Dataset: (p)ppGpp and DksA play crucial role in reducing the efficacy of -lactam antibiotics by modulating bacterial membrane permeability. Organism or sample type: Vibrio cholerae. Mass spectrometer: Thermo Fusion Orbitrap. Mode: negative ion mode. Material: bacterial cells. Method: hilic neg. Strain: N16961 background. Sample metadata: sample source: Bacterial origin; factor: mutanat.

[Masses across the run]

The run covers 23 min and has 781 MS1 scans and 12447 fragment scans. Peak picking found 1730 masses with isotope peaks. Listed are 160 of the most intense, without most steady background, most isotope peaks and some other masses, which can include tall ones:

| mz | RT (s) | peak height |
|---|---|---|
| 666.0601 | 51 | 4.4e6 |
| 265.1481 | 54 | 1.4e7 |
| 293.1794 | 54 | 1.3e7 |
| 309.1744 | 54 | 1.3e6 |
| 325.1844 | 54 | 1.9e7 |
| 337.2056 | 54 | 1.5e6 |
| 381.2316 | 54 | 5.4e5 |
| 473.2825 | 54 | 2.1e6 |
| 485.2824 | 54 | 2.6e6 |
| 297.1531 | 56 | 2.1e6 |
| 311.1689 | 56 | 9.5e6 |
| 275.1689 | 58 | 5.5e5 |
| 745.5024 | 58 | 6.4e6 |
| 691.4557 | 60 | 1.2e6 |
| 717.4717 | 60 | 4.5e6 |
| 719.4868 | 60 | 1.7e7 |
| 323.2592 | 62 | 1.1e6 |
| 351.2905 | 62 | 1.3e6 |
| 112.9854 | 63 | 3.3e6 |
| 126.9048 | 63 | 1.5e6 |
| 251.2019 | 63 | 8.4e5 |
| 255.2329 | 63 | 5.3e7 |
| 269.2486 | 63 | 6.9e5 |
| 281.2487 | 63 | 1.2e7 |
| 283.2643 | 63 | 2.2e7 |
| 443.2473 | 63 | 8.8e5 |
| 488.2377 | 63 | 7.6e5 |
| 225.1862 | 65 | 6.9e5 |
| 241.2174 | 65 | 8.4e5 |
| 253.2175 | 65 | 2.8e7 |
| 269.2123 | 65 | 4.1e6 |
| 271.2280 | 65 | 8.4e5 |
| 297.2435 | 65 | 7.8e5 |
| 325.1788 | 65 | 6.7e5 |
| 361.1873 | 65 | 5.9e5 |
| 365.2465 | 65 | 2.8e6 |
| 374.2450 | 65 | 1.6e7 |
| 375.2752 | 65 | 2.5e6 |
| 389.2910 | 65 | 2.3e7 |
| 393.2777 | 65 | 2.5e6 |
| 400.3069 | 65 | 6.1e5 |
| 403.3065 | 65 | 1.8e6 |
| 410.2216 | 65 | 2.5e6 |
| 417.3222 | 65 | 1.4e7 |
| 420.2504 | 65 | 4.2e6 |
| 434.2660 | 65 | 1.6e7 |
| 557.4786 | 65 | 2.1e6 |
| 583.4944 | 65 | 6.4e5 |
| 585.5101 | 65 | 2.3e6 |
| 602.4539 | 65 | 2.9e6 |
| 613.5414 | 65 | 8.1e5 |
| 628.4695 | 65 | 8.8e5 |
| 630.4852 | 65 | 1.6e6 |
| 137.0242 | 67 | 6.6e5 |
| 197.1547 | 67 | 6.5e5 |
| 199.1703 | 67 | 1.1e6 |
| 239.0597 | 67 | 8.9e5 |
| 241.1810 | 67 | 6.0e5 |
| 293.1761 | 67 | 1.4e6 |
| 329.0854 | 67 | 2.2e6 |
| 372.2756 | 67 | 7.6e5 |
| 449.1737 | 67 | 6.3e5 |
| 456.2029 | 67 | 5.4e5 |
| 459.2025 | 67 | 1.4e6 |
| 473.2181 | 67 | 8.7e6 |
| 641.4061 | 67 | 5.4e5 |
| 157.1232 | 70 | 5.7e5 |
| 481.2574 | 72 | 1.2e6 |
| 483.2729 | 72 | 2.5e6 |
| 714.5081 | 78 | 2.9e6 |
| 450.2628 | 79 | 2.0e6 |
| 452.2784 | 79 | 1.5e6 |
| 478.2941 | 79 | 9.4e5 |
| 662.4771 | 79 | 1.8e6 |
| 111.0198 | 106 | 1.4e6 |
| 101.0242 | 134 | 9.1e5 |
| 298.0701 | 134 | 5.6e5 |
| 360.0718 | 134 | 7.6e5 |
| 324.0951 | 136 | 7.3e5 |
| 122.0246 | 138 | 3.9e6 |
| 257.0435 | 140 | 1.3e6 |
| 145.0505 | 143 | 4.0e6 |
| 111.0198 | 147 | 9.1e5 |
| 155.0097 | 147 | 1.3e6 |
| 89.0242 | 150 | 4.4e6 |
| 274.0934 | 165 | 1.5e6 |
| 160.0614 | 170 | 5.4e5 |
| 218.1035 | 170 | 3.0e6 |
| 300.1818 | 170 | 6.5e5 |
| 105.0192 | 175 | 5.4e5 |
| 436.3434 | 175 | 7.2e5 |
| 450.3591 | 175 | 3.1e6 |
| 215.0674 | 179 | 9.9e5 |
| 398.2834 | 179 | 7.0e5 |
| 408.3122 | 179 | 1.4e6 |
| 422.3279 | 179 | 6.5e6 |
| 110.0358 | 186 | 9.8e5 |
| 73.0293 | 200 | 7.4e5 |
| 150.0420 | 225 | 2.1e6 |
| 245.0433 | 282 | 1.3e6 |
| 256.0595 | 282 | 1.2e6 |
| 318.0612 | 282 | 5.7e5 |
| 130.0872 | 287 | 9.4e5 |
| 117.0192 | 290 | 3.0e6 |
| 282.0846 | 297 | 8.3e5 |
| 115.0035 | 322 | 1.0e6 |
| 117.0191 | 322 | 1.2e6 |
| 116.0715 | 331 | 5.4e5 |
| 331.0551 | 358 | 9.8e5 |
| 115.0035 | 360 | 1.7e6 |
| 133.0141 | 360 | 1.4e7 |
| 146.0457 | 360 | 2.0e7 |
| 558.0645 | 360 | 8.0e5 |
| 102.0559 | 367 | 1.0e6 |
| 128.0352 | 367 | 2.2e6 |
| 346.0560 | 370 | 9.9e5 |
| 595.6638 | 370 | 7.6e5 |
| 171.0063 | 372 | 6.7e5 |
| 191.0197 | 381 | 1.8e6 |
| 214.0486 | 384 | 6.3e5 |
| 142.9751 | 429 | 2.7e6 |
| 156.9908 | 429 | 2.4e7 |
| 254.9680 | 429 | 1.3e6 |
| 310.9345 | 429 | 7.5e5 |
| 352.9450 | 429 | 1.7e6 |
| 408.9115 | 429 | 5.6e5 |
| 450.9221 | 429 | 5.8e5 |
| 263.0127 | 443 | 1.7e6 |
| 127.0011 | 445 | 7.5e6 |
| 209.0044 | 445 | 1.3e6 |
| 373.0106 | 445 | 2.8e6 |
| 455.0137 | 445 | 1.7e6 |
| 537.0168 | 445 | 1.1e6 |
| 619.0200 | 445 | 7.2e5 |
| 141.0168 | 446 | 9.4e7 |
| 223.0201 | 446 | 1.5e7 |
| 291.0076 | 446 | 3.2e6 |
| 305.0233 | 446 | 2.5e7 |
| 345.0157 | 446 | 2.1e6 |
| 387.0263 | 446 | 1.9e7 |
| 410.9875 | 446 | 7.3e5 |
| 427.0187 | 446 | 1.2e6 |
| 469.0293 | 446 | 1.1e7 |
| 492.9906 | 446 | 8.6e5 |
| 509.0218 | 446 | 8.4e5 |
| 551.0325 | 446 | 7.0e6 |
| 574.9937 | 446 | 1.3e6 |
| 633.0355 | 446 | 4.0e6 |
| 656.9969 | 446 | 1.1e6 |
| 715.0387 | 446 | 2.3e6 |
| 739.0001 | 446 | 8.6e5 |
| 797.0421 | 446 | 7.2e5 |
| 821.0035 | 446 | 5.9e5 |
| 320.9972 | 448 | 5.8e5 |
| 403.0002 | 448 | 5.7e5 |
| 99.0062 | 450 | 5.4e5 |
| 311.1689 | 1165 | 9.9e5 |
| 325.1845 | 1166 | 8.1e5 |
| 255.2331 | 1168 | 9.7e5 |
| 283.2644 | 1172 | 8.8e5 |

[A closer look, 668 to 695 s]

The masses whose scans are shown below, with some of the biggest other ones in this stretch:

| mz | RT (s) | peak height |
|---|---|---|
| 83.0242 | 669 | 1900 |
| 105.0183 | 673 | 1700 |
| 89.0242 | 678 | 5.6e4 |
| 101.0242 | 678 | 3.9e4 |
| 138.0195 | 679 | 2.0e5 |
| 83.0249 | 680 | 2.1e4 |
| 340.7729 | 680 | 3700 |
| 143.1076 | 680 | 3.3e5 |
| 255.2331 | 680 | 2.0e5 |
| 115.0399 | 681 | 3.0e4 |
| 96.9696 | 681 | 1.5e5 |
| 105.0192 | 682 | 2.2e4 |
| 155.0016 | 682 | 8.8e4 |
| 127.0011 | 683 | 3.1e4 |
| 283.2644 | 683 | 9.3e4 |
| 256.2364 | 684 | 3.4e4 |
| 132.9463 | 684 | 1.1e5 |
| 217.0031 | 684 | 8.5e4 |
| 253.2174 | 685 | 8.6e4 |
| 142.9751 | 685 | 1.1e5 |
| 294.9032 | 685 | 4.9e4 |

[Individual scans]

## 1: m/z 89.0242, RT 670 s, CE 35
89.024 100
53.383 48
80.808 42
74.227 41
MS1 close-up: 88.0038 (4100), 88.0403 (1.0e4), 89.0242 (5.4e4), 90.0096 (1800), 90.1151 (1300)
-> Ion formula probably C3H5O3-. This scan alone may not settle the call. Some main peaks are unassigned, so the spectrum may be mixed.

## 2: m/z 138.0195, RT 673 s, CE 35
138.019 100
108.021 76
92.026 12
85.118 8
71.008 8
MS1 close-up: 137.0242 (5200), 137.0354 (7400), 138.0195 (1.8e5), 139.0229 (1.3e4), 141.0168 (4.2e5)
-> Ion C6H4NO3-, likely [M-H]- of C6H5NO3; structure open.

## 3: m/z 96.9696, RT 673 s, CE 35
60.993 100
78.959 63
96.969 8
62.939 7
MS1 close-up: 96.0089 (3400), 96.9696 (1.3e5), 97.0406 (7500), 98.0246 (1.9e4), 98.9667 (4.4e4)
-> Ion formula probably CH2ClO3-. This scan alone may not settle the call.
Chance of each structure: chloromethanetriol, OC(O)(O)Cl as [M-H]- 21%; Carbonic acid, O=C(O)O as [M+Cl]- 4%; other 75%
Assigned peaks: 60.993: CHO3- loss of HCl; 78.959: CClO2- loss of H2O; 96.969: CH2ClO3- precursor

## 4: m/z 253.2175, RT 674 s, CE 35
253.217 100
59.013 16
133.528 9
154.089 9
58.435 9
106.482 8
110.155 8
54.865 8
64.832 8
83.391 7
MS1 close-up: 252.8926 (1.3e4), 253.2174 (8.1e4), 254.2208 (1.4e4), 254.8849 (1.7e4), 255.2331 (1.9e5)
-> Composition C16H29O2-; not identified further. This scan alone may not settle the call.

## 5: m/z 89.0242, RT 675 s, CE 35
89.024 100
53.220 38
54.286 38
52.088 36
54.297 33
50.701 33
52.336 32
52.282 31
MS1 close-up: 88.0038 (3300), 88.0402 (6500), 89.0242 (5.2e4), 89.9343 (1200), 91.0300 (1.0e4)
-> Ion formula probably C3H5O3-. This scan alone may not settle the call. Some main peaks are unassigned, so the spectrum may be mixed.

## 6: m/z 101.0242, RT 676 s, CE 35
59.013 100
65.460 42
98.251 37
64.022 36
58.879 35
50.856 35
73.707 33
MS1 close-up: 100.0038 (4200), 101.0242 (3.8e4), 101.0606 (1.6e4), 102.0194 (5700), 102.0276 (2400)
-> Composition C4H5O3-; not identified further. This scan alone may not settle the call. Some main peaks are unassigned, so the spectrum may be mixed.

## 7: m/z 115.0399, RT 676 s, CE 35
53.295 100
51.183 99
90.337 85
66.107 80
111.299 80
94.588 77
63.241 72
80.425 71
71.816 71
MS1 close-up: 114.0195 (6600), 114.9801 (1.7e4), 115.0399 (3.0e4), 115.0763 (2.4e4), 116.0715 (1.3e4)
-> Composition C5H7O3-; not identified further. This scan alone may not settle the call. Some main peaks are unassigned, so the spectrum may be mixed. The spectrum may be mixed.

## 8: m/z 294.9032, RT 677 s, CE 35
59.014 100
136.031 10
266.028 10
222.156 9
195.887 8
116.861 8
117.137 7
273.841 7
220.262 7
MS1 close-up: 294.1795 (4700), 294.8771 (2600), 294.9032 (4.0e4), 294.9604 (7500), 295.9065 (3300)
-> Reads as salt cluster ion (C4H6O8ClK2-). This scan alone may not settle the call.

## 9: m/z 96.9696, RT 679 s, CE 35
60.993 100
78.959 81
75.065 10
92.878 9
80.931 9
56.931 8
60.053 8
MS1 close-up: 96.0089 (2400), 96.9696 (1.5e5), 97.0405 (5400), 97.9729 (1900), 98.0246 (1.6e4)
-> Ion CH2ClO3-, likely [M-H]- of CH3ClO3; structure open. This scan alone may not settle the call.
Chance of each structure: chloromethanetriol, OC(O)(O)Cl as [M-H]- 28%; Carbonic acid, O=C(O)O as [M+Cl]- 4%; other 68%
Assigned peaks: 60.993: CHO3- loss of HCl; 78.959: CClO2- loss of H2O

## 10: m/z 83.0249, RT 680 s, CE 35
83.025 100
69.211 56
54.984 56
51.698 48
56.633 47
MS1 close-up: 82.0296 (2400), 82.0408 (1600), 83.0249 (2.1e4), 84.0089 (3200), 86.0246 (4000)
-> Composition C3H3N2O-; not identified further. This scan alone may not settle the call. Some main peaks are unassigned, so the spectrum may be mixed.

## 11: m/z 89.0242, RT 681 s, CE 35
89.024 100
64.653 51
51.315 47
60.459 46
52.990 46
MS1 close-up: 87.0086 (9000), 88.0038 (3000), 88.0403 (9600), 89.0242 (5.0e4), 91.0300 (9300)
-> Ion formula probably C3H5O3-. This scan alone may not settle the call. Some main peaks are unassigned, so the spectrum may be mixed.

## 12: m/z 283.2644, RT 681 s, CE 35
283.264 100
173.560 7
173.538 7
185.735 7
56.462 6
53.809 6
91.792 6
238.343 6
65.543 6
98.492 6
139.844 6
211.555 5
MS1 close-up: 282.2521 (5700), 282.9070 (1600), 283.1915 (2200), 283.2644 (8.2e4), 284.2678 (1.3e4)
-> Composition C18H35O2-; not identified further. This scan alone may not settle the call.

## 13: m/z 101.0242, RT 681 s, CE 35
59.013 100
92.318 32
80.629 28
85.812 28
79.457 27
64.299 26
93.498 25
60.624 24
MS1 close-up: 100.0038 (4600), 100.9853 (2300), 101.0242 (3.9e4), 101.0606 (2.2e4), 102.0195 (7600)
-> Composition C4H5O3-; not identified further. This scan alone may not settle the call. Some main peaks are unassigned, so the spectrum may be mixed.

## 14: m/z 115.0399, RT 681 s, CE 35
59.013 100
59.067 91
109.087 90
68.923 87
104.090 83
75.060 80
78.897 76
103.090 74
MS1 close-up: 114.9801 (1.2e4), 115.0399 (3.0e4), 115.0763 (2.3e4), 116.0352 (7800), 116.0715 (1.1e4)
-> Composition C5H7O3-; not identified further. This scan alone may not settle the call. Some main peaks are unassigned, so the spectrum may be mixed. The spectrum may be mixed.

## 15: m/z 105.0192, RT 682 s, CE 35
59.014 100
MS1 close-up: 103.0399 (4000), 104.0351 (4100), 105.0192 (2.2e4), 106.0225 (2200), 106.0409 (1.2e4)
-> Composition C3H5O4-; not identified further. This scan alone may not settle the call.
Assigned peaks: 59.014: C2H3O2- loss of CH2O2

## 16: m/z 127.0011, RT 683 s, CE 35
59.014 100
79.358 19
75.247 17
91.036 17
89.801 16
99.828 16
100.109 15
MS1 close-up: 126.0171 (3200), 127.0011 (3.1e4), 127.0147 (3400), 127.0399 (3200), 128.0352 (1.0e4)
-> Ion C3H4NaO4-, likely [M+Na-2H]- of C3H6O4; structure open. Another ion of the same compound would help confirm this.
Assigned peaks: 59.014: C2H3O2- loss of CHNaO2

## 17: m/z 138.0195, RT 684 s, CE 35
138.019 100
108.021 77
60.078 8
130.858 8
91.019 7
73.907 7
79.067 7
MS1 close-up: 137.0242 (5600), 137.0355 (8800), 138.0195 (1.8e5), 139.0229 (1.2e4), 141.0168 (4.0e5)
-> [M-H]- of C6H5NO3; best candidate, uncertain: 2-nitrophenol, O=[N+]([O-])c1ccccc1O.

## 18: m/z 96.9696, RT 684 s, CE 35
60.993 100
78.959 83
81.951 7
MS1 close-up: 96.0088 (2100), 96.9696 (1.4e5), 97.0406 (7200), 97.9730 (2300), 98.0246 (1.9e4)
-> Ion CH2ClO3-, likely [M-H]- of CH3ClO3; structure open. This scan alone may not settle the call.
Chance of each structure: chloromethanetriol, OC(O)(O)Cl as [M-H]- 28%; Carbonic acid, O=C(O)O as [M+Cl]- 4%; other 68%
Assigned peaks: 60.993: CHO3- loss of HCl; 78.959: CClO2- loss of H2O

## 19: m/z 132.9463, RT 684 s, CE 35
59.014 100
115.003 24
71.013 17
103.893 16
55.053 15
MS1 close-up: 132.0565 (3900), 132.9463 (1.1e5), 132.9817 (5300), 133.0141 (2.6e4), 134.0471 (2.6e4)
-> Unknown.

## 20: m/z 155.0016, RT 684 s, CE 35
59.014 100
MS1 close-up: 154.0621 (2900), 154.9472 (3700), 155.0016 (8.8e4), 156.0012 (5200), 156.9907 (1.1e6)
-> Ion formula probably C3H7O5S-. The call may need more than this one scan.
Chance of each structure for C3H8O5S [M-H]-: LLQ, O=S(=O)(O)CC(O)CO 45%; 2,2-dihydroxypropane-1-sulfonic acid, CC(O)(O)CS(=O)(=O)O 3%; other 52%
Assigned peaks: 59.014: C2H3O2- loss of CH4O3S

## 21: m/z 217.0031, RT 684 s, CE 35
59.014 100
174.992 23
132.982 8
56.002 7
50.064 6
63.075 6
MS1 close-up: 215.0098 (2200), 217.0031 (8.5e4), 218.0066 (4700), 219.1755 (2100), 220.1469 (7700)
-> Precursor loses C2H2O to 174.992.

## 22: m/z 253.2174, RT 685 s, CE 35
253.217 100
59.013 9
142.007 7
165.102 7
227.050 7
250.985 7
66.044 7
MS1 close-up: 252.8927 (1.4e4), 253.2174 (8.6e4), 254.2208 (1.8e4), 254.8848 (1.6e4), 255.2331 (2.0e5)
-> Ion formula probably C16H29O2-.

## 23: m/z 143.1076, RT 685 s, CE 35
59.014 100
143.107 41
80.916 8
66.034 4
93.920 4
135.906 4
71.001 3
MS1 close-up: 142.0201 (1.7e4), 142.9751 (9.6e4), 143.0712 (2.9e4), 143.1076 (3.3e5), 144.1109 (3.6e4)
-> Ion C8H15O2-, likely [M-H]- of C8H16O2; structure open.
Chance of each structure for C8H16O2 [M-H]-: Hexyl acetate, CCCCCCOC(C)=O 25%; other 75%
Assigned peaks: 59.014: C2H3O2- loss of C6H12; 143.107: C8H15O2- precursor

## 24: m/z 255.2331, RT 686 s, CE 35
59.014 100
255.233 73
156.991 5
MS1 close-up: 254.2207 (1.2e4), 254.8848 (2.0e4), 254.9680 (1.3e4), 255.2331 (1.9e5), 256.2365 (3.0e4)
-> Ion C16H31O2-, likely [M-H]- of C16H32O2; structure open.
Chance of each structure for C16H32O2 [M-H]-: Tetradecyl acetate, CCCCCCCCCCCCCCOC(C)=O 25%; other 75%
Assigned peaks: 59.014: C2H3O2-; 255.233: C16H31O2- precursor

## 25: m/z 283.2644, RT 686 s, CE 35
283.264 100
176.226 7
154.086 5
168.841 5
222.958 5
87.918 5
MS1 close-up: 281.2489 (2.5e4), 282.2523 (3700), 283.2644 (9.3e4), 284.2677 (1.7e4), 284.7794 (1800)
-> Ion formula probably C18H35O2-.

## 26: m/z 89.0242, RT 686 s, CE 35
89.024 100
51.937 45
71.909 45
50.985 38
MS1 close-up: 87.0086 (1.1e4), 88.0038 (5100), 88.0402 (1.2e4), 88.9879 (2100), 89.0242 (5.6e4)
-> Ion formula probably C3H5O3-. This scan alone may not settle the call.

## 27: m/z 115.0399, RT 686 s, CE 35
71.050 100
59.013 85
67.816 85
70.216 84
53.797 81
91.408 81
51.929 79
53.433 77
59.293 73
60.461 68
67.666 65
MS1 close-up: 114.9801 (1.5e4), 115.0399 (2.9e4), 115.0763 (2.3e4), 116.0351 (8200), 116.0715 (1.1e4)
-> Ion formula probably C5H7O3-. Some main peaks are unassigned, so the spectrum may be mixed. The spectrum may be mixed.

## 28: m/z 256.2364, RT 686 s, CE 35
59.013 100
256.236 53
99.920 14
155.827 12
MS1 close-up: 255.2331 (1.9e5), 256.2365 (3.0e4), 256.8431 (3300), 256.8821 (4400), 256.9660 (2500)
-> Composition C16H31O2-; not identified further. What was isolated is the M+1 isotope of that ion.

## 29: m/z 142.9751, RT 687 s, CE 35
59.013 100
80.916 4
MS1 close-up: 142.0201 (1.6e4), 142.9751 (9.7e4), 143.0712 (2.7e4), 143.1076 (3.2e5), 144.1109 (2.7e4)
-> Ion formula probably C2H4ClO5-. Another ion of the same compound would help confirm this. The spectrum may be mixed.

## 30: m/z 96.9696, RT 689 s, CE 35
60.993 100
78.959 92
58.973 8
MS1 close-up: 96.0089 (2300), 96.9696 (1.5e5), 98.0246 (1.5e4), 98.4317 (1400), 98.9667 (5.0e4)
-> Ion formula probably CH2ClO3-. This scan alone may not settle the call.
Chance of each structure: chloromethanetriol, OC(O)(O)Cl as [M-H]- 19%; Carbonic acid, O=C(O)O as [M+Cl]- 5%; other 76%
Assigned peaks: 60.993: CHO3- loss of HCl; 78.959: CClO2- loss of H2O

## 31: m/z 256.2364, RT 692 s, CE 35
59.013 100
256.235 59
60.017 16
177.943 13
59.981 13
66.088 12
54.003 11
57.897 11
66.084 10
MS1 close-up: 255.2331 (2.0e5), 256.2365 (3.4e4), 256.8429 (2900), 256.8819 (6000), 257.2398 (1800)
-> Ion C16H31O2-, likely [M-H]- of C16H32O2; structure open. What was isolated is the M+1 isotope of that ion.

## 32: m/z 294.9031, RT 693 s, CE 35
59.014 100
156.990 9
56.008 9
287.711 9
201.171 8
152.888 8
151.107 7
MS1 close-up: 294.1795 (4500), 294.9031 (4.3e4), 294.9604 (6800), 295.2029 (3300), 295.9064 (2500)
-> Reads as salt cluster ion (C4H6O8ClK2-).

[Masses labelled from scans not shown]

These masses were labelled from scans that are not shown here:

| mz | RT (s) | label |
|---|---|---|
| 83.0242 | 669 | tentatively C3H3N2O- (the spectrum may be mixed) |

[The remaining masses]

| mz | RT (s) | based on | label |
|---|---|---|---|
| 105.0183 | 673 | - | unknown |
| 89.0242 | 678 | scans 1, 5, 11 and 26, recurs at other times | tentatively C3H5O3- (the spectrum may be mixed) (perhaps background, or a peak's tail) |
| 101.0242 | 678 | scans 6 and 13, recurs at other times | probably C4H5O3- (the spectrum may be mixed) (perhaps background, or a peak's tail) |
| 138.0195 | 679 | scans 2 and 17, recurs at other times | tentatively 2-nitrophenol, C6H5NO3 [M-H]- (perhaps background, or a peak's tail) |
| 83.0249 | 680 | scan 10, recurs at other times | probably C3H3N2O- (the spectrum may be mixed) (perhaps background, or a peak's tail) |
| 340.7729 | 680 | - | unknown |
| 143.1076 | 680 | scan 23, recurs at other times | probably C8H16O2 [M-H]- (perhaps background, or a peak's tail) |
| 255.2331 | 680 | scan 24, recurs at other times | probably C16H32O2 [M-H]- (perhaps background, or a peak's tail) |
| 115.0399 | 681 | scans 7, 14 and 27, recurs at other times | probably C5H7O3- (the spectrum may be mixed) (perhaps background, or a peak's tail) |
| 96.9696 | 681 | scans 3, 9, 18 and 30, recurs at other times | probably CH3ClO3 [M-H]- (perhaps background, or a peak's tail) |
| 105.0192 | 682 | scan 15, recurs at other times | probably C3H5O4- (perhaps background, or a peak's tail) |
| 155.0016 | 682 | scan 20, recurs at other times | tentatively C3H7O5S- (perhaps background, or a peak's tail) |
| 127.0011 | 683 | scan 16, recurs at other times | probably C3H6O4 [M+Na-2H]- (perhaps background, or a peak's tail) |
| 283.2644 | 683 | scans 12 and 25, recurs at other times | probably C18H35O2- (perhaps background, or a peak's tail) |
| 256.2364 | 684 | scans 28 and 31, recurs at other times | perhaps an isotope peak of C16H31O2- (perhaps background, or a peak's tail) |
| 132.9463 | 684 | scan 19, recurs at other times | unknown (perhaps background, or a peak's tail) |
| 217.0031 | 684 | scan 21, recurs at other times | unknown (perhaps background, or a peak's tail) |
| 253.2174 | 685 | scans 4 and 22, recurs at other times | probably C16H29O2- (perhaps background, or a peak's tail) |
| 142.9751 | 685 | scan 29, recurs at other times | tentatively C2H4ClO5- (the spectrum may be mixed) (perhaps background, or a peak's tail) |
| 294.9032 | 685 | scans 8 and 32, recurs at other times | probably a salt cluster ion (perhaps background, or a peak's tail) |